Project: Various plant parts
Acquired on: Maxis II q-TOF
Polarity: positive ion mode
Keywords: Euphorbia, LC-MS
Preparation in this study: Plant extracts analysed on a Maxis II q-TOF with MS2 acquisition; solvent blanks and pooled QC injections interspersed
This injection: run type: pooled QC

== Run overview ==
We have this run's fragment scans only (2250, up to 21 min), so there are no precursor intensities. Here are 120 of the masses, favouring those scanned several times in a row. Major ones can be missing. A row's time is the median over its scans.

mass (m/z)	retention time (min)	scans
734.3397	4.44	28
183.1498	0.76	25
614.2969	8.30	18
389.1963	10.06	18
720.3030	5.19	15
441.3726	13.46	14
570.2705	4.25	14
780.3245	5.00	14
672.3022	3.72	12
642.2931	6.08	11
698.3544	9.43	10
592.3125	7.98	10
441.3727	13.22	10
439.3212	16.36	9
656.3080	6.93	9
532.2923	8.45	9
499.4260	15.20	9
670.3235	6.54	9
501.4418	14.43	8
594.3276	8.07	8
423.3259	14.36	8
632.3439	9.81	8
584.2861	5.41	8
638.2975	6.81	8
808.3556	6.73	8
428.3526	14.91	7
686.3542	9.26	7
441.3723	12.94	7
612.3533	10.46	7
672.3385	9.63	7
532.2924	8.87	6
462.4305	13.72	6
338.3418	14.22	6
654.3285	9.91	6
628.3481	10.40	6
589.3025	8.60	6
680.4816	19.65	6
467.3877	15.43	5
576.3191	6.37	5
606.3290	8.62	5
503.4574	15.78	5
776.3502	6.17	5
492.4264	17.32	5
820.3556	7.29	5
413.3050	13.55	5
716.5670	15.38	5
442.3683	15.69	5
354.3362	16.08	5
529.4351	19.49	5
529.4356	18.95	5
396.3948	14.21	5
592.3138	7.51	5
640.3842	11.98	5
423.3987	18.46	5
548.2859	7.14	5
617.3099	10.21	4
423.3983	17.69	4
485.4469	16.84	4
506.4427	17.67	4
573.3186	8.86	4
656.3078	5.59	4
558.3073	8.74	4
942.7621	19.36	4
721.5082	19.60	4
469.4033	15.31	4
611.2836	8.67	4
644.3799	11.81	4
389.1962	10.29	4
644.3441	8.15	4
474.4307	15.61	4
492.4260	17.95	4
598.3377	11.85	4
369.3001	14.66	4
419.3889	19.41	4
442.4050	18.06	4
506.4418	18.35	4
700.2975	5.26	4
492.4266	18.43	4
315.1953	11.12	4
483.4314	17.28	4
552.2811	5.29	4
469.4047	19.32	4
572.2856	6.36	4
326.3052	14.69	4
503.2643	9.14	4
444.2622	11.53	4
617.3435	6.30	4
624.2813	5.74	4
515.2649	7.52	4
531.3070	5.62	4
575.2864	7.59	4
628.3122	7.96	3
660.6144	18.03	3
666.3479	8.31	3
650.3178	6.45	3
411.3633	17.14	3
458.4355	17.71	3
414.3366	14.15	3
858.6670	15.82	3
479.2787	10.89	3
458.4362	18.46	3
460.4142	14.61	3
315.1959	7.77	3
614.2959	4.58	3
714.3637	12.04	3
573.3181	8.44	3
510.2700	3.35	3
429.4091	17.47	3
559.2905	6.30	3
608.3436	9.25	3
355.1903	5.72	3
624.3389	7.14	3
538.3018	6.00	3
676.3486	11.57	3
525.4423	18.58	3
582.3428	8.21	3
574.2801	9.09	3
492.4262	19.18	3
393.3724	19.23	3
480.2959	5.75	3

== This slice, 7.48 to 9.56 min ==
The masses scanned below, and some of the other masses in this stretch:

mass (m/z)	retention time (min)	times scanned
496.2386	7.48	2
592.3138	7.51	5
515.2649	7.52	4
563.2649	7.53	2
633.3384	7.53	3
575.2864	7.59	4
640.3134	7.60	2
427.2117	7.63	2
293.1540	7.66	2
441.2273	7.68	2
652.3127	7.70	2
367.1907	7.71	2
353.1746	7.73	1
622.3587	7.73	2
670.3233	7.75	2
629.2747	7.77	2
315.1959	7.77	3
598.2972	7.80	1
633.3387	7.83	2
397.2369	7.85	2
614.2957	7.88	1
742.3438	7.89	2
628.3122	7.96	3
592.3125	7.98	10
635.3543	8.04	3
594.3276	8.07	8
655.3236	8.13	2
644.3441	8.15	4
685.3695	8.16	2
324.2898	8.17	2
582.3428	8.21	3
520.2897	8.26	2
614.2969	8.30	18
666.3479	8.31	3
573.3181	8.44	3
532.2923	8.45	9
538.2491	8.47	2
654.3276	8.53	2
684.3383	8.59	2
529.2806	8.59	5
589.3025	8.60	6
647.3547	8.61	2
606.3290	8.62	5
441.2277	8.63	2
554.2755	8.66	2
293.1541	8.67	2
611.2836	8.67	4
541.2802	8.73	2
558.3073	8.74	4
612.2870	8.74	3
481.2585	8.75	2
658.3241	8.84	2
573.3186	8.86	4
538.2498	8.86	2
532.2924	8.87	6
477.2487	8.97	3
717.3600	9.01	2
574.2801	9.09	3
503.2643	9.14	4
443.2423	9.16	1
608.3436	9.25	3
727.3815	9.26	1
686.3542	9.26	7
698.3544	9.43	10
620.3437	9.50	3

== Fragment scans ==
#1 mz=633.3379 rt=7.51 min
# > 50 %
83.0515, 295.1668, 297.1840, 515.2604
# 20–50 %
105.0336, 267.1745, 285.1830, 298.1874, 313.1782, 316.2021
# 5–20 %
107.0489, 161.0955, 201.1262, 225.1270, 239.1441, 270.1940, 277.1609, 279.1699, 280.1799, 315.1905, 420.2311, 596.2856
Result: Ion formula C33H49N2O10+; adduct and structure open. This ion alone may not settle the call. (p = 0.96).
Assigned peaks:
- 105.0336 = C7H5O+
- 107.0489 = C7H7O+
- 161.0955 = C11H13O+
- 201.1262 = C14H17O+
- 225.1270 = C16H17O+
- 239.1441 = C17H19O+
- 267.1745 = C19H23O+
- 279.1699 = C15H23N2O3+
- 297.1840 = C20H25O2+
- 298.1874 = C12H28NO7+
- 315.1905 = C15H27N2O5+

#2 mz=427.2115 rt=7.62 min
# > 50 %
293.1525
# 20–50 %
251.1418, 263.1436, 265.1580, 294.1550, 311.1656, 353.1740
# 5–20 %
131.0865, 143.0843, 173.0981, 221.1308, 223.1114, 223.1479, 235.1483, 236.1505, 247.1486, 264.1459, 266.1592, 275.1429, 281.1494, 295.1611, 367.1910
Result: Ion formula C25H31O6+; adduct and structure open. (p = 0.97).
Assigned peaks:
- 131.0865 = C10H11+
- 143.0843 = C11H11+
- 221.1308 = C17H17+
- 223.1114 = C16H15O+
- 223.1479 = C17H19+
- 235.1483 = C18H19+
- 247.1486 = C19H19+
- 251.1418 = C18H19O+
- 263.1436 = C19H19O+
- 265.1580 = C19H21O+
- 275.1429 = C20H19O+
- 293.1525 = C20H21O2+
- 311.1656 = C20H23O3+
- 353.1740 = C22H25O4+ (C3H6O2 lost)
- 367.1910 = C23H27O4+ (C2H4O2 lost)

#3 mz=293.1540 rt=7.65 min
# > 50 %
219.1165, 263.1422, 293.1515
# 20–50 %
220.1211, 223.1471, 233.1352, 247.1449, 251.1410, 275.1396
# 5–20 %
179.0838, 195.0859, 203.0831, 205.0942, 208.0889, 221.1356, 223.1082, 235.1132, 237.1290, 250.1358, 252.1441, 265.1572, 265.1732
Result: Ion formula C20H21O2+; adduct and structure open. May be an in-source fragment. (p = 0.91).
Assigned peaks:
- 179.0838 = C14H11+
- 203.0831 = C16H11+ (C4H10O2 lost)
- 219.1165 = C17H15+ (C3H6O2 lost)
- 223.1471 = C17H19+ (C3H2O2 lost)
- 235.1132 = C17H15O+ (C3H6O lost)
- 237.1290 = C17H17O+ (C3H4O lost)
- 247.1449 = C19H19+ (CH2O2 lost)
- 251.1410 = C18H19O+ (C2H2O lost)
- 263.1422 = C19H19O+ (CH2O lost)
- 265.1572 = C19H21O+ (CO lost)
- 275.1396 = C20H19O+ (H2O lost)
- 293.1515 = C20H21O2+ (precursor)

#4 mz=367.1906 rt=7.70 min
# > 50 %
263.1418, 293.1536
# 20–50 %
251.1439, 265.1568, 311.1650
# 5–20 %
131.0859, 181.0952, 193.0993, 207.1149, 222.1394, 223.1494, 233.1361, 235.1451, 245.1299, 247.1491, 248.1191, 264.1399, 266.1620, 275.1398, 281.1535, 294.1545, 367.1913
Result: Ion formula C23H27O4+; adduct and structure open. (p = 0.96).
Assigned peaks:
- 131.0859 = C10H11+
- 193.0993 = C15H13+
- 207.1149 = C16H15+
- 223.1494 = C17H19+
- 235.1451 = C18H19+
- 245.1299 = C19H17+
- 247.1491 = C19H19+
- 251.1439 = C18H19O+
- 263.1418 = C19H19O+
- 265.1568 = C19H21O+
- 275.1398 = C20H19O+ (C3H8O3 lost)
- 281.1535 = C19H21O2+ (C4H6O2 lost)
- 293.1536 = C20H21O2+ (C3H6O2 lost)
- 311.1650 = C20H23O3+ (C3H4O lost)
- 367.1913 = C23H27O4+ (precursor)

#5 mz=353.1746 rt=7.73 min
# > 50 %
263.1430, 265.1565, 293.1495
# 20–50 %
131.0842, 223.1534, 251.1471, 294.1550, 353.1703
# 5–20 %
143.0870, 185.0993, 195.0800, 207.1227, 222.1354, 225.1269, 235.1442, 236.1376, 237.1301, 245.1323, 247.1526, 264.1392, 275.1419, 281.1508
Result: Tentative formulas, best first: C14H29N2O6S+, score 0.11.

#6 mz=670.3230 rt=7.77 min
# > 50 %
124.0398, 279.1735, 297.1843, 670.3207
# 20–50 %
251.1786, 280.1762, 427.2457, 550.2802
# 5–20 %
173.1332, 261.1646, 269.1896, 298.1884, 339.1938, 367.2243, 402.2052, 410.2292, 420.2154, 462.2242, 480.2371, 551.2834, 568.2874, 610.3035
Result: Likely formula C36H47NO11 ([M+H]+, ion C36H48NO11+). (p = 0.94).
Assigned peaks:
- 124.0398 = C6H6NO2+
- 173.1332 = C13H17+
- 251.1786 = C19H23+
- 261.1646 = C20H21+
- 269.1896 = C19H25O+
- 279.1735 = C20H23O+
- 297.1843 = C20H25O2+
- 339.1938 = C22H27O3+
- 367.2243 = C24H31O3+
- 402.2052 = C26H28NO3+
- 410.2292 = C25H32NO4+
- 420.2154 = C26H30NO4+
- 462.2242 = C28H32NO5+
- 480.2371 = C28H34NO6+
- 550.2802 = C32H40NO7+
- 568.2874 = C32H42NO8+
- 610.3035 = C34H44NO9+ (C2H4O2 lost)
- 670.3207 = C36H48NO11+ (precursor)

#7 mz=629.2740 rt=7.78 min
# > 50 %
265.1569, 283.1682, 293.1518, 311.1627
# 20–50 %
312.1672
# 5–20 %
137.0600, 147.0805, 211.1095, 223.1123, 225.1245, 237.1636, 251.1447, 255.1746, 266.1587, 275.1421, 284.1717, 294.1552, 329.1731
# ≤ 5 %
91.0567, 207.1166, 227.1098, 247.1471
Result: C37H40O9, [M+H]+: Resiniferatoxin or an isomer (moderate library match). O(C)c1cc(CC(=O)OCC2=CC3C4OC5(Cc6ccccc6)OC4(C(=C)C)CC(C)C3(O5)C3C=C(C)C(=O)C3(O)C2)ccc1O. Compound class: Prenol lipids.
Assigned peaks:
- 137.0600 = C8H9O2+
- 147.0805 = C10H11O+
- 207.1166 = C16H15+
- 211.1095 = C15H15O+
- 223.1123 = C16H15O+
- 225.1245 = C16H17O+
- 227.1098 = C8H19O7+
- 237.1636 = C18H21+
- 247.1471 = C19H19+
- 251.1447 = C18H19O+
- 255.1746 = C18H23O+
- 265.1569 = C19H21O+
- 275.1421 = C20H19O+
- 283.1682 = C19H23O2+
- 293.1518 = C20H21O2+
- 311.1627 = C20H23O3+

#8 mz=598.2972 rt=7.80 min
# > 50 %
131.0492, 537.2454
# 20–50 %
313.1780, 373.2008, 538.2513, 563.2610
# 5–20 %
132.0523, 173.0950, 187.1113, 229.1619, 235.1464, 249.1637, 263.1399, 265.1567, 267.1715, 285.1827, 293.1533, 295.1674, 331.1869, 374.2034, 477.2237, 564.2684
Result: Likely formula C33H40O9 ([M+NH4]+, ion C33H44NO9+). (p = 0.95).
Assigned peaks:
- 131.0492 = C9H7O+
- 173.0950 = C12H13O+
- 187.1113 = C13H15O+
- 235.1464 = C18H19+
- 249.1637 = C19H21+
- 263.1399 = C19H19O+
- 265.1567 = C19H21O+
- 267.1715 = C19H23O+
- 285.1827 = C19H25O2+
- 293.1533 = C20H21O2+
- 295.1674 = C20H23O2+
- 313.1780 = C20H25O3+
- 331.1869 = C20H27O4+
- 373.2008 = C22H29O5+
- 477.2237 = C29H33O6+
- 537.2454 = C31H37O8+ (C2H7NO lost)
- 563.2610 = C33H39O8+ (H2O + NH3 lost)

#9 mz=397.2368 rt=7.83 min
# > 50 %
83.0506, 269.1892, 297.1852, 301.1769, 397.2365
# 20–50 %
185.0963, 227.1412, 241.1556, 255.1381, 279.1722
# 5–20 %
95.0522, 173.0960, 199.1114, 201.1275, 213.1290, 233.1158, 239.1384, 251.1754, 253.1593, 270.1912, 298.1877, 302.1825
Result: Ion formula C25H33O4+; adduct and structure open. (p = 1.00).
Assigned peaks:
- 83.0506 = C5H7O+
- 173.0960 = C12H13O+
- 185.0963 = C13H13O+
- 199.1114 = C14H15O+
- 201.1275 = C14H17O+
- 213.1290 = C15H17O+
- 227.1412 = C16H19O+
- 233.1158 = C14H17O3+
- 241.1556 = C17H21O+
- 253.1593 = C18H21O+
- 255.1381 = C17H19O2+
- 269.1892 = C19H25O+
- 279.1722 = C20H23O+
- 297.1852 = C20H25O2+
- 301.1769 = C19H25O3+ (C6H8O lost)
- 397.2365 = C25H33O4+ (precursor)
Chance of each structure for C25H34O5 [M+H-H2O]+:
- CC(C)=CCCC1(C)C=CC(OC(=O)C=C(C)C)C(C)(O)C=CC(=O)C(C=O)=CC1 (0.10)
- none of these (0.90)

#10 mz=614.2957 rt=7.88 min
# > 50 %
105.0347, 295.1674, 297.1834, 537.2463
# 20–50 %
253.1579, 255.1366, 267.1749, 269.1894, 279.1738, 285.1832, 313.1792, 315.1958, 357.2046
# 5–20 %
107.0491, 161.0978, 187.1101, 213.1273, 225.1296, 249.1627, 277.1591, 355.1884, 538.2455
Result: Likely formula C33H40O10 ([M+NH4]+, ion C33H44NO10+). (p = 0.91). Likely class: Prenol lipids. This scan alone may not settle the call.
Assigned peaks:
- 105.0347 = C7H5O+
- 107.0491 = C7H7O+
- 187.1101 = C13H15O+
- 213.1273 = C15H17O+
- 225.1296 = C16H17O+
- 249.1627 = C19H21+
- 253.1579 = C18H21O+
- 255.1366 = C17H19O2+
- 267.1749 = C19H23O+
- 269.1894 = C19H25O+
- 277.1591 = C20H21O+
- 279.1738 = C20H23O+
- 285.1832 = C19H25O2+
- 295.1674 = C20H23O2+
- 297.1834 = C20H25O2+
- 313.1792 = C20H25O3+
- 315.1958 = C20H27O3+
- 355.1884 = C22H27O4+
- 357.2046 = C22H29O4+
- 537.2463 = C31H37O8+ (C2H7NO2 lost)
- 538.2455 = C30H36NO8+ (C3H8O2 lost)

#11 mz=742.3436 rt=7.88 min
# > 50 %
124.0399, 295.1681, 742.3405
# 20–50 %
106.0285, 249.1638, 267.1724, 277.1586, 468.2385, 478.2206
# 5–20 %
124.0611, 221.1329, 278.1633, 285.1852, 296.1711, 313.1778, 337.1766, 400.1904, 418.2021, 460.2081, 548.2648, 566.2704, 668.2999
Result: Likely formula C39H51NO13 ([M+H]+, ion C39H52NO13+). (p = 0.91).
Assigned peaks:
- 106.0285 = C6H4NO+
- 124.0399 = C6H6NO2+
- 124.0611 = C3H10NO4+
- 221.1329 = C17H17+
- 249.1638 = C19H21+
- 267.1724 = C19H23O+
- 277.1586 = C20H21O+
- 285.1852 = C19H25O2+
- 295.1681 = C20H23O2+
- 313.1778 = C20H25O3+
- 337.1766 = C22H25O3+
- 400.1904 = C26H26NO3+
- 460.2081 = C28H30NO5+
- 478.2206 = C28H32NO6+
- 566.2704 = C32H40NO8+
- 668.2999 = C36H46NO11+ (C3H6O2 lost)
- 742.3405 = C39H52NO13+ (precursor)

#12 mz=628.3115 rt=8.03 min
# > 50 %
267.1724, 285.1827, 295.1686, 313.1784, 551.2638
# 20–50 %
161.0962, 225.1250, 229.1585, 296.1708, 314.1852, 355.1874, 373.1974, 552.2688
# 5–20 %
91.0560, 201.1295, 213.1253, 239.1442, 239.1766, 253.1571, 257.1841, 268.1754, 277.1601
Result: Likely formula C34H42O10 ([M+NH4]+, ion C34H46NO10+). (p = 0.99). Likely class: Prenol lipids.
Assigned peaks:
- 161.0962 = C11H13O+
- 213.1253 = C15H17O+
- 225.1250 = C16H17O+
- 229.1585 = C16H21O+
- 239.1442 = C17H19O+
- 239.1766 = C18H23+
- 253.1571 = C18H21O+
- 267.1724 = C19H23O+
- 277.1601 = C20H21O+
- 285.1827 = C19H25O2+
- 295.1686 = C20H23O2+
- 313.1784 = C20H25O3+
- 355.1874 = C22H27O4+
- 373.1974 = C22H29O5+
- 551.2638 = C32H39O8+ (C2H7NO2 lost)

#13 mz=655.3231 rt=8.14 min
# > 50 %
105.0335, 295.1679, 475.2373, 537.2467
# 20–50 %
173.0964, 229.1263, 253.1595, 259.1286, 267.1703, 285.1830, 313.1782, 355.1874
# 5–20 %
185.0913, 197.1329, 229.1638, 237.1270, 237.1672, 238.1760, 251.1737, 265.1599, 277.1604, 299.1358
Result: Ion formula C35H47N2O10+; adduct and structure open. This ion alone may not settle the call. (p = 0.94).
Assigned peaks:
- 105.0335 = C7H5O+
- 173.0964 = C12H13O+
- 185.0913 = C8H13N2O3+
- 197.1329 = C15H17+
- 237.1270 = C17H17O+
- 237.1672 = C11H25O5+
- 251.1737 = C14H23N2O2+
- 253.1595 = C18H21O+
- 259.1286 = C11H19N2O5+
- 265.1599 = C19H21O+
- 267.1703 = C14H23N2O3+
- 277.1604 = C20H21O+

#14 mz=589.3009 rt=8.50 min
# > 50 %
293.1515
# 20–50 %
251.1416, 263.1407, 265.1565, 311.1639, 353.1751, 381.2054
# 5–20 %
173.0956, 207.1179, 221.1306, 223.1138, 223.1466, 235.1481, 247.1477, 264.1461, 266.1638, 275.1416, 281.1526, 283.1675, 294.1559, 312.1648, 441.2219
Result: Ion formula C32H45O10+; adduct and structure open. This ion alone may not settle the call. (p = 0.94).
Assigned peaks:
- 173.0956 = C12H13O+
- 207.1179 = C16H15+
- 221.1306 = C17H17+
- 223.1138 = C16H15O+
- 223.1466 = C17H19+
- 235.1481 = C18H19+
- 247.1477 = C19H19+
- 251.1416 = C18H19O+
- 263.1407 = C19H19O+
- 265.1565 = C19H21O+
- 275.1416 = C20H19O+
- 281.1526 = C19H21O2+
- 283.1675 = C19H23O2+
- 293.1515 = C20H21O2+
- 311.1639 = C20H23O3+
- 353.1751 = C22H25O4+
- 381.2054 = C24H29O4+
- 441.2219 = C26H33O6+

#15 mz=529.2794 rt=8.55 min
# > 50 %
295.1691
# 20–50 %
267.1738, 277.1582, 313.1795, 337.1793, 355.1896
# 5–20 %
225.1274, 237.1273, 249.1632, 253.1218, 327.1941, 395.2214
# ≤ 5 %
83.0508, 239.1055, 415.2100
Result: Ion formula C30H41O8+; adduct and structure open. (p = 1.00). Likely class: Prenol lipids.
Assigned peaks:
- 83.0508 = C5H7O+
- 225.1274 = C16H17O+
- 237.1273 = C17H17O+
- 239.1055 = C16H15O2+
- 249.1632 = C19H21+
- 253.1218 = C17H17O2+
- 267.1738 = C19H23O+
- 277.1582 = C20H21O+
- 295.1691 = C20H23O2+
- 313.1795 = C20H25O3+
- 327.1941 = C21H27O3+
- 337.1793 = C22H25O3+
- 355.1896 = C22H27O4+
- 395.2214 = C25H31O4+
- 415.2100 = C24H31O6+

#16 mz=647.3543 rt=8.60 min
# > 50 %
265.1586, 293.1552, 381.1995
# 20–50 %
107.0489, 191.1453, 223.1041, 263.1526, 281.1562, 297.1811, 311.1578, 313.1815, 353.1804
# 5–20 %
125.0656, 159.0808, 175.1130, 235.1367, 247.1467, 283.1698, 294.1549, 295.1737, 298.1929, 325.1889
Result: Ion formula C34H51N2O10+; adduct and structure open. This ion alone may not settle the call. (p = 0.96).
Assigned peaks:
- 107.0489 = C7H7O+
- 159.0808 = C11H11O+
- 175.1130 = C12H15O+
- 247.1467 = C19H19+
- 263.1526 = C18H19N2+
- 265.1586 = C19H21O+
- 283.1698 = C19H23O2+
- 293.1552 = C20H21O2+
- 294.1549 = C12H24NO7+
- 295.1737 = C13H27O7+
- 311.1578 = C15H23N2O5+
- 325.1889 = C20H25N2O2+
- 353.1804 = C15H29O9+
- 381.1995 = C19H29N2O6+

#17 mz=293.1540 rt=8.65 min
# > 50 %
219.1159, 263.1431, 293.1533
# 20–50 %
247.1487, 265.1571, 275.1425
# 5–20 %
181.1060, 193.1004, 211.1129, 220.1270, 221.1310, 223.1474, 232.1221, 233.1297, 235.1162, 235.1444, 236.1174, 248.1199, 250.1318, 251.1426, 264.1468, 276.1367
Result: Ion formula C20H21O2+; adduct and structure open. (p = 0.91).
Assigned peaks:
- 193.1004 = C15H13+
- 211.1129 = C15H15O+ (C5H6O lost)
- 219.1159 = C17H15+ (C3H6O2 lost)
- 221.1310 = C17H17+ (C3H4O2 lost)
- 223.1474 = C17H19+ (C3H2O2 lost)
- 233.1297 = C18H17+ (C2H4O2 lost)
- 247.1487 = C19H19+ (CH2O2 lost)
- 251.1426 = C18H19O+ (C2H2O lost)
- 263.1431 = C19H19O+ (CH2O lost)
- 265.1571 = C19H21O+ (CO lost)
- 275.1425 = C20H19O+ (H2O lost)
- 293.1533 = C20H21O2+ (precursor)

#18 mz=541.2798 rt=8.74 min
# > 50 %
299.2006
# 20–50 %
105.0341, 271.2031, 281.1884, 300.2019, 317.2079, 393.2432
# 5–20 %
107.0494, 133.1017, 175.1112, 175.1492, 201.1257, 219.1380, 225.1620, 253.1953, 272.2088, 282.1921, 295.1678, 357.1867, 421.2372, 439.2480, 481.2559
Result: Likely formula C31H40O8 ([M+H]+, ion C31H41O8+). (p = 0.95).
Assigned peaks:
- 105.0341 = C7H5O+
- 107.0494 = C7H7O+
- 133.1017 = C10H13+
- 175.1112 = C12H15O+
- 175.1492 = C13H19+
- 201.1257 = C14H17O+
- 219.1380 = C14H19O2+
- 225.1620 = C17H21+
- 253.1953 = C19H25+
- 271.2031 = C19H27O+
- 281.1884 = C20H25O+
- 295.1678 = C20H23O2+
- 299.2006 = C20H27O2+
- 317.2079 = C20H29O3+
- 357.1867 = C18H29O7+
- 421.2372 = C27H33O4+
- 439.2480 = C27H35O5+
- 481.2559 = C29H37O6+ (C2H4O2 lost)

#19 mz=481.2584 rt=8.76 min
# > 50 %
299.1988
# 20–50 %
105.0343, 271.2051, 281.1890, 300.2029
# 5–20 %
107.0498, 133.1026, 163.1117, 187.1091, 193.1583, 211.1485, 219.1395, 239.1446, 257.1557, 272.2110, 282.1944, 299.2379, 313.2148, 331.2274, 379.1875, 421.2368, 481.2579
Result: Ion formula C29H37O6+; adduct and structure open. (p = 1.00).
Assigned peaks:
- 105.0343 = C7H5O+
- 107.0498 = C7H7O+
- 133.1026 = C10H13+
- 163.1117 = C11H15O+
- 187.1091 = C13H15O+
- 193.1583 = C13H21O+
- 211.1485 = C16H19+
- 219.1395 = C14H19O2+
- 239.1446 = C17H19O+
- 257.1557 = C17H21O2+
- 271.2051 = C19H27O+
- 281.1890 = C20H25O+
- 299.1988 = C20H27O2+
- 299.2379 = C21H31O+
- 313.2148 = C21H29O2+
- 331.2274 = C21H31O3+
- 379.1875 = C24H27O4+
- 421.2368 = C27H33O4+ (C2H4O2 lost)
- 481.2579 = C29H37O6+ (precursor)

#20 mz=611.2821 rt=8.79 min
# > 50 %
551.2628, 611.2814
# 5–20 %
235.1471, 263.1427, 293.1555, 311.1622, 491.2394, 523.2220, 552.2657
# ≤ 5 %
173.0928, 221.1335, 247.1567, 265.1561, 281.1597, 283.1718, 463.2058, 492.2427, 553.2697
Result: Likely formula C32H44O10 ([M+Na]+, ion C32H44NaO10+). (p = 0.96).
Assigned peaks:
- 173.0928 = C10H14NaO+
- 221.1335 = C17H17+
- 281.1597 = C12H25O7+
- 463.2058 = C26H32NaO6+
- 611.2814 = C32H44NaO10+ (precursor)

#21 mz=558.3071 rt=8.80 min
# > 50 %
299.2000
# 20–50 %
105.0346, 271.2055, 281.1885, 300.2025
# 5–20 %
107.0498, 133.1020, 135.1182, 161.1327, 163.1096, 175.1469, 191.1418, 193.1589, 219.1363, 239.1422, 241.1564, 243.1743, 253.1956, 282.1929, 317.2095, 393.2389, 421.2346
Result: Elutes with scan 18, and together they fit one molecule, C31H40O8, as [M+H]+ there and [M+NH4]+ here. That would make the ion C31H44NO8+.
Assigned peaks:
- 105.0346 = C7H5O+
- 107.0498 = C7H7O+
- 133.1020 = C10H13+
- 135.1182 = C10H15+
- 161.1327 = C12H17+
- 163.1096 = C11H15O+
- 175.1469 = C13H19+
- 191.1418 = C13H19O+
- 193.1589 = C13H21O+
- 219.1363 = C14H19O2+
- 239.1422 = C17H19O+
- 241.1564 = C17H21O+
- 243.1743 = C17H23O+
- 253.1956 = C19H25+
- 271.2055 = C19H27O+
- 281.1885 = C20H25O+
- 299.2000 = C20H27O2+
- 317.2095 = C20H29O3+
- 393.2389 = C26H33O3+
- 421.2346 = C27H33O4+

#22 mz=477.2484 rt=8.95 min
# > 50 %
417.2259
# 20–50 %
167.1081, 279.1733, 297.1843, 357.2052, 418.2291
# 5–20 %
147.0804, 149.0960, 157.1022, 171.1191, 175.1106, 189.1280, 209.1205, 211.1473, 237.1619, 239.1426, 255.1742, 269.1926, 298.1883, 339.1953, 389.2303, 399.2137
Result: Likely formula C26H36O8 ([M+H]+, ion C26H37O8+). (p = 0.99). Likely class: Prenol lipids.
Assigned peaks:
- 147.0804 = C10H11O+
- 149.0960 = C10H13O+
- 157.1022 = C12H13+
- 167.1081 = C10H15O2+
- 175.1106 = C12H15O+
- 189.1280 = C13H17O+
- 211.1473 = C16H19+
- 237.1619 = C18H21+
- 239.1426 = C17H19O+
- 255.1742 = C18H23O+
- 269.1926 = C19H25O+
- 279.1733 = C20H23O+
- 297.1843 = C20H25O2+
- 339.1953 = C22H27O3+
- 357.2052 = C22H29O4+
- 389.2303 = C23H33O5+ (C3H4O3 lost)
- 399.2137 = C24H31O5+ (C2H6O3 lost)
- 417.2259 = C24H33O6+ (C2H4O2 lost)

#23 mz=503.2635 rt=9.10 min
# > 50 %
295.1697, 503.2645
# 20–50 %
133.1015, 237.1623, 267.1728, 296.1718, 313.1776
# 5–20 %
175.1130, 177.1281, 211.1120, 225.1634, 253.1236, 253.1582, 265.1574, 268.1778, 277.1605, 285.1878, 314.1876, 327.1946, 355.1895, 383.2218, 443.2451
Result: Ion formula C28H39O8+; adduct and structure open. (p = 0.97). Likely class: Prenol lipids.
Assigned peaks:
- 133.1015 = C10H13+
- 175.1130 = C12H15O+
- 177.1281 = C12H17O+
- 211.1120 = C15H15O+
- 225.1634 = C17H21+
- 237.1623 = C18H21+
- 253.1236 = C17H17O2+
- 253.1582 = C18H21O+
- 265.1574 = C19H21O+
- 267.1728 = C19H23O+
- 277.1605 = C20H21O+
- 295.1697 = C20H23O2+
- 313.1776 = C20H25O3+
- 327.1946 = C21H27O3+
- 355.1895 = C22H27O4+
- 383.2218 = C24H31O4+
- 443.2451 = C26H35O6+ (C2H4O2 lost)
- 503.2645 = C28H39O8+ (precursor)

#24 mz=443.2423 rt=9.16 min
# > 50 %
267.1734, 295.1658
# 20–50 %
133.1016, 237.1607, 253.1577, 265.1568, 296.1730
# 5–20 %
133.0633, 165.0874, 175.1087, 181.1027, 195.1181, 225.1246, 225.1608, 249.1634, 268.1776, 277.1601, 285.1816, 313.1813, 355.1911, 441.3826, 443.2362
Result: Ion formula C26H35O6+; adduct and structure open. (p = 0.91).
Assigned peaks:
- 133.0633 = C9H9O+
- 133.1016 = C10H13+
- 181.1027 = C14H13+
- 195.1181 = C15H15+
- 225.1246 = C16H17O+
- 225.1608 = C17H21+
- 237.1607 = C18H21+
- 249.1634 = C19H21+
- 253.1577 = C18H21O+
- 265.1568 = C19H21O+
- 267.1734 = C19H23O+
- 277.1601 = C20H21O+
- 285.1816 = C19H25O2+
- 295.1658 = C20H23O2+
- 313.1813 = C20H25O3+
- 355.1911 = C22H27O4+ (C4H8O2 lost)

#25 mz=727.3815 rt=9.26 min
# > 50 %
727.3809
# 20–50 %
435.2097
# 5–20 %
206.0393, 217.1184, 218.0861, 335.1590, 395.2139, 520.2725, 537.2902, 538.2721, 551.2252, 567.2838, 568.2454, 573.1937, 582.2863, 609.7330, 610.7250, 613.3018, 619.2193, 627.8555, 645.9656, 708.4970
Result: Ion formula C39H55N2O11+; adduct and structure open. This ion alone may not settle the call. (p = 0.93).
Assigned peaks:
- 217.1184 = C9H17N2O4+
- 335.1590 = C17H23N2O5+
- 435.2097 = C22H31N2O7+
- 537.2902 = C31H41N2O6+
- 613.3018 = C34H45O10+
- 727.3809 = C39H55N2O11+ (precursor)

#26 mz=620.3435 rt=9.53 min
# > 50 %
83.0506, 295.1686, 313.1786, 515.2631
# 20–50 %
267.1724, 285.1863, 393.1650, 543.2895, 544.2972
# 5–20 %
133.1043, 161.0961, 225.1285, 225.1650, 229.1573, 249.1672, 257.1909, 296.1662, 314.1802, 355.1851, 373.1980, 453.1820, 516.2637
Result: Ion formula C33H50NO10+; adduct and structure open. (p = 1.00). Likely class: Prenol lipids.
Assigned peaks:
- 83.0506 = C5H7O+
- 161.0961 = C11H13O+
- 225.1285 = C16H17O+
- 225.1650 = C17H21+
- 229.1573 = C16H21O+
- 249.1672 = C12H25O5+
- 257.1909 = C18H25O+
- 267.1724 = C19H23O+
- 285.1863 = C19H25O2+
- 295.1686 = C20H23O2+
- 296.1662 = C19H22NO2+
- 313.1786 = C20H25O3+
- 373.1980 = C22H29O5+
- 515.2631 = C29H39O8+
- 543.2895 = C31H43O8+ (C2H7NO2 lost)

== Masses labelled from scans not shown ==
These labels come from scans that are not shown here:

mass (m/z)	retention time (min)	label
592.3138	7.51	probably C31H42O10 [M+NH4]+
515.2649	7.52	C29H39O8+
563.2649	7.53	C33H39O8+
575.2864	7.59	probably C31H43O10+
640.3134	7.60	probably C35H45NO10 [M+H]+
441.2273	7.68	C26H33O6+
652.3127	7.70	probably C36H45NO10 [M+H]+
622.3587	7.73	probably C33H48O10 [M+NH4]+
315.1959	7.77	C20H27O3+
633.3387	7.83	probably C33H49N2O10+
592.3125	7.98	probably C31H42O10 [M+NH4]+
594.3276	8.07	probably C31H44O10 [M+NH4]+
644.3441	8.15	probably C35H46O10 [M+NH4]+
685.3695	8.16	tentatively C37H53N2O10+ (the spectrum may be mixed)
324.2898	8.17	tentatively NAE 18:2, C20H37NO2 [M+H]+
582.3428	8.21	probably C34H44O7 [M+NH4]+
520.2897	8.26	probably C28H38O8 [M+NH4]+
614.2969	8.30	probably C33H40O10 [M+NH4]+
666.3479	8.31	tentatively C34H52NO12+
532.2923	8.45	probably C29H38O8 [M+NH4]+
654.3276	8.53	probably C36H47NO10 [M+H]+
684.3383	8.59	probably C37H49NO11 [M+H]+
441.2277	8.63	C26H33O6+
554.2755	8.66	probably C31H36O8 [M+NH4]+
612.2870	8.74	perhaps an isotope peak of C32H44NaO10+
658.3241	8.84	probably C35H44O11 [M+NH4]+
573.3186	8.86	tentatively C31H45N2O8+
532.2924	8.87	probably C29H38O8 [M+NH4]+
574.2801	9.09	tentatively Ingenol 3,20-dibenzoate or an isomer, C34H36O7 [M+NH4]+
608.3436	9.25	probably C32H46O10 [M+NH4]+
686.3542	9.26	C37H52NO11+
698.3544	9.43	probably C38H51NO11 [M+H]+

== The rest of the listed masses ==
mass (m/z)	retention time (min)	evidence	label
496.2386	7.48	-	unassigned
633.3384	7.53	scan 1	probably C33H49N2O10+
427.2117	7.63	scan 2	C25H31O6+
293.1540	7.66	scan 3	C20H21O2+
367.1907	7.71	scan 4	C23H27O4+
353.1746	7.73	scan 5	unassigned
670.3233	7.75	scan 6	probably C36H47NO11 [M+H]+
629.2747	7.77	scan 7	tentatively Resiniferatoxin or an isomer, C37H40O9 [M+H]+
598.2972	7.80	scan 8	probably C33H40O9 [M+NH4]+
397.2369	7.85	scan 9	C25H33O4+
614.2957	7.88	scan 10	probably C33H40O10 [M+NH4]+
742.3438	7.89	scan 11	probably C39H51NO13 [M+H]+
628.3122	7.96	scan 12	probably C34H42O10 [M+NH4]+
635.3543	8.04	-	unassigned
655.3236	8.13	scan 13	probably C35H47N2O10+
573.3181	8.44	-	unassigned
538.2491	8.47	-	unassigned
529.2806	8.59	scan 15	C30H41O8+
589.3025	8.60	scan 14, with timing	probably [M+H]+ of the molecule that gives 611.2836 (C32H44O10)
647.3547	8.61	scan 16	probably C34H51N2O10+
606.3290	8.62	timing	probably [M+NH4]+ of the molecule that gives 611.2836 (C32H44O10)
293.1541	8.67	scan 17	C20H21O2+
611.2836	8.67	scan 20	probably C32H44O10 [M+Na]+
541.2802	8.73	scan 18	probably C31H40O8 [M+H]+
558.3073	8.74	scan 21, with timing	probably [M+NH4]+ of the molecule that gives 541.2802 (C31H40O8)
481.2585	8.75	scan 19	C29H37O6+
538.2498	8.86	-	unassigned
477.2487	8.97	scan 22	probably C26H36O8 [M+H]+
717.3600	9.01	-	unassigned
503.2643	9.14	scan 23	C28H39O8+
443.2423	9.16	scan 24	C26H35O6+
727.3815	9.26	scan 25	probably C39H55N2O11+
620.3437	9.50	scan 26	C33H50NO10+

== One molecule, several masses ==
- At 8.67 min, 3 masses probably come from one molecule, C32H44O10: 611.2836 [M+Na]+, 589.3025 [M+H]+ and 606.3290 [M+NH4]+.
- At 8.73 min, 2 masses probably come from one molecule, C31H40O8: 541.2802 [M+H]+ and 558.3073 [M+NH4]+.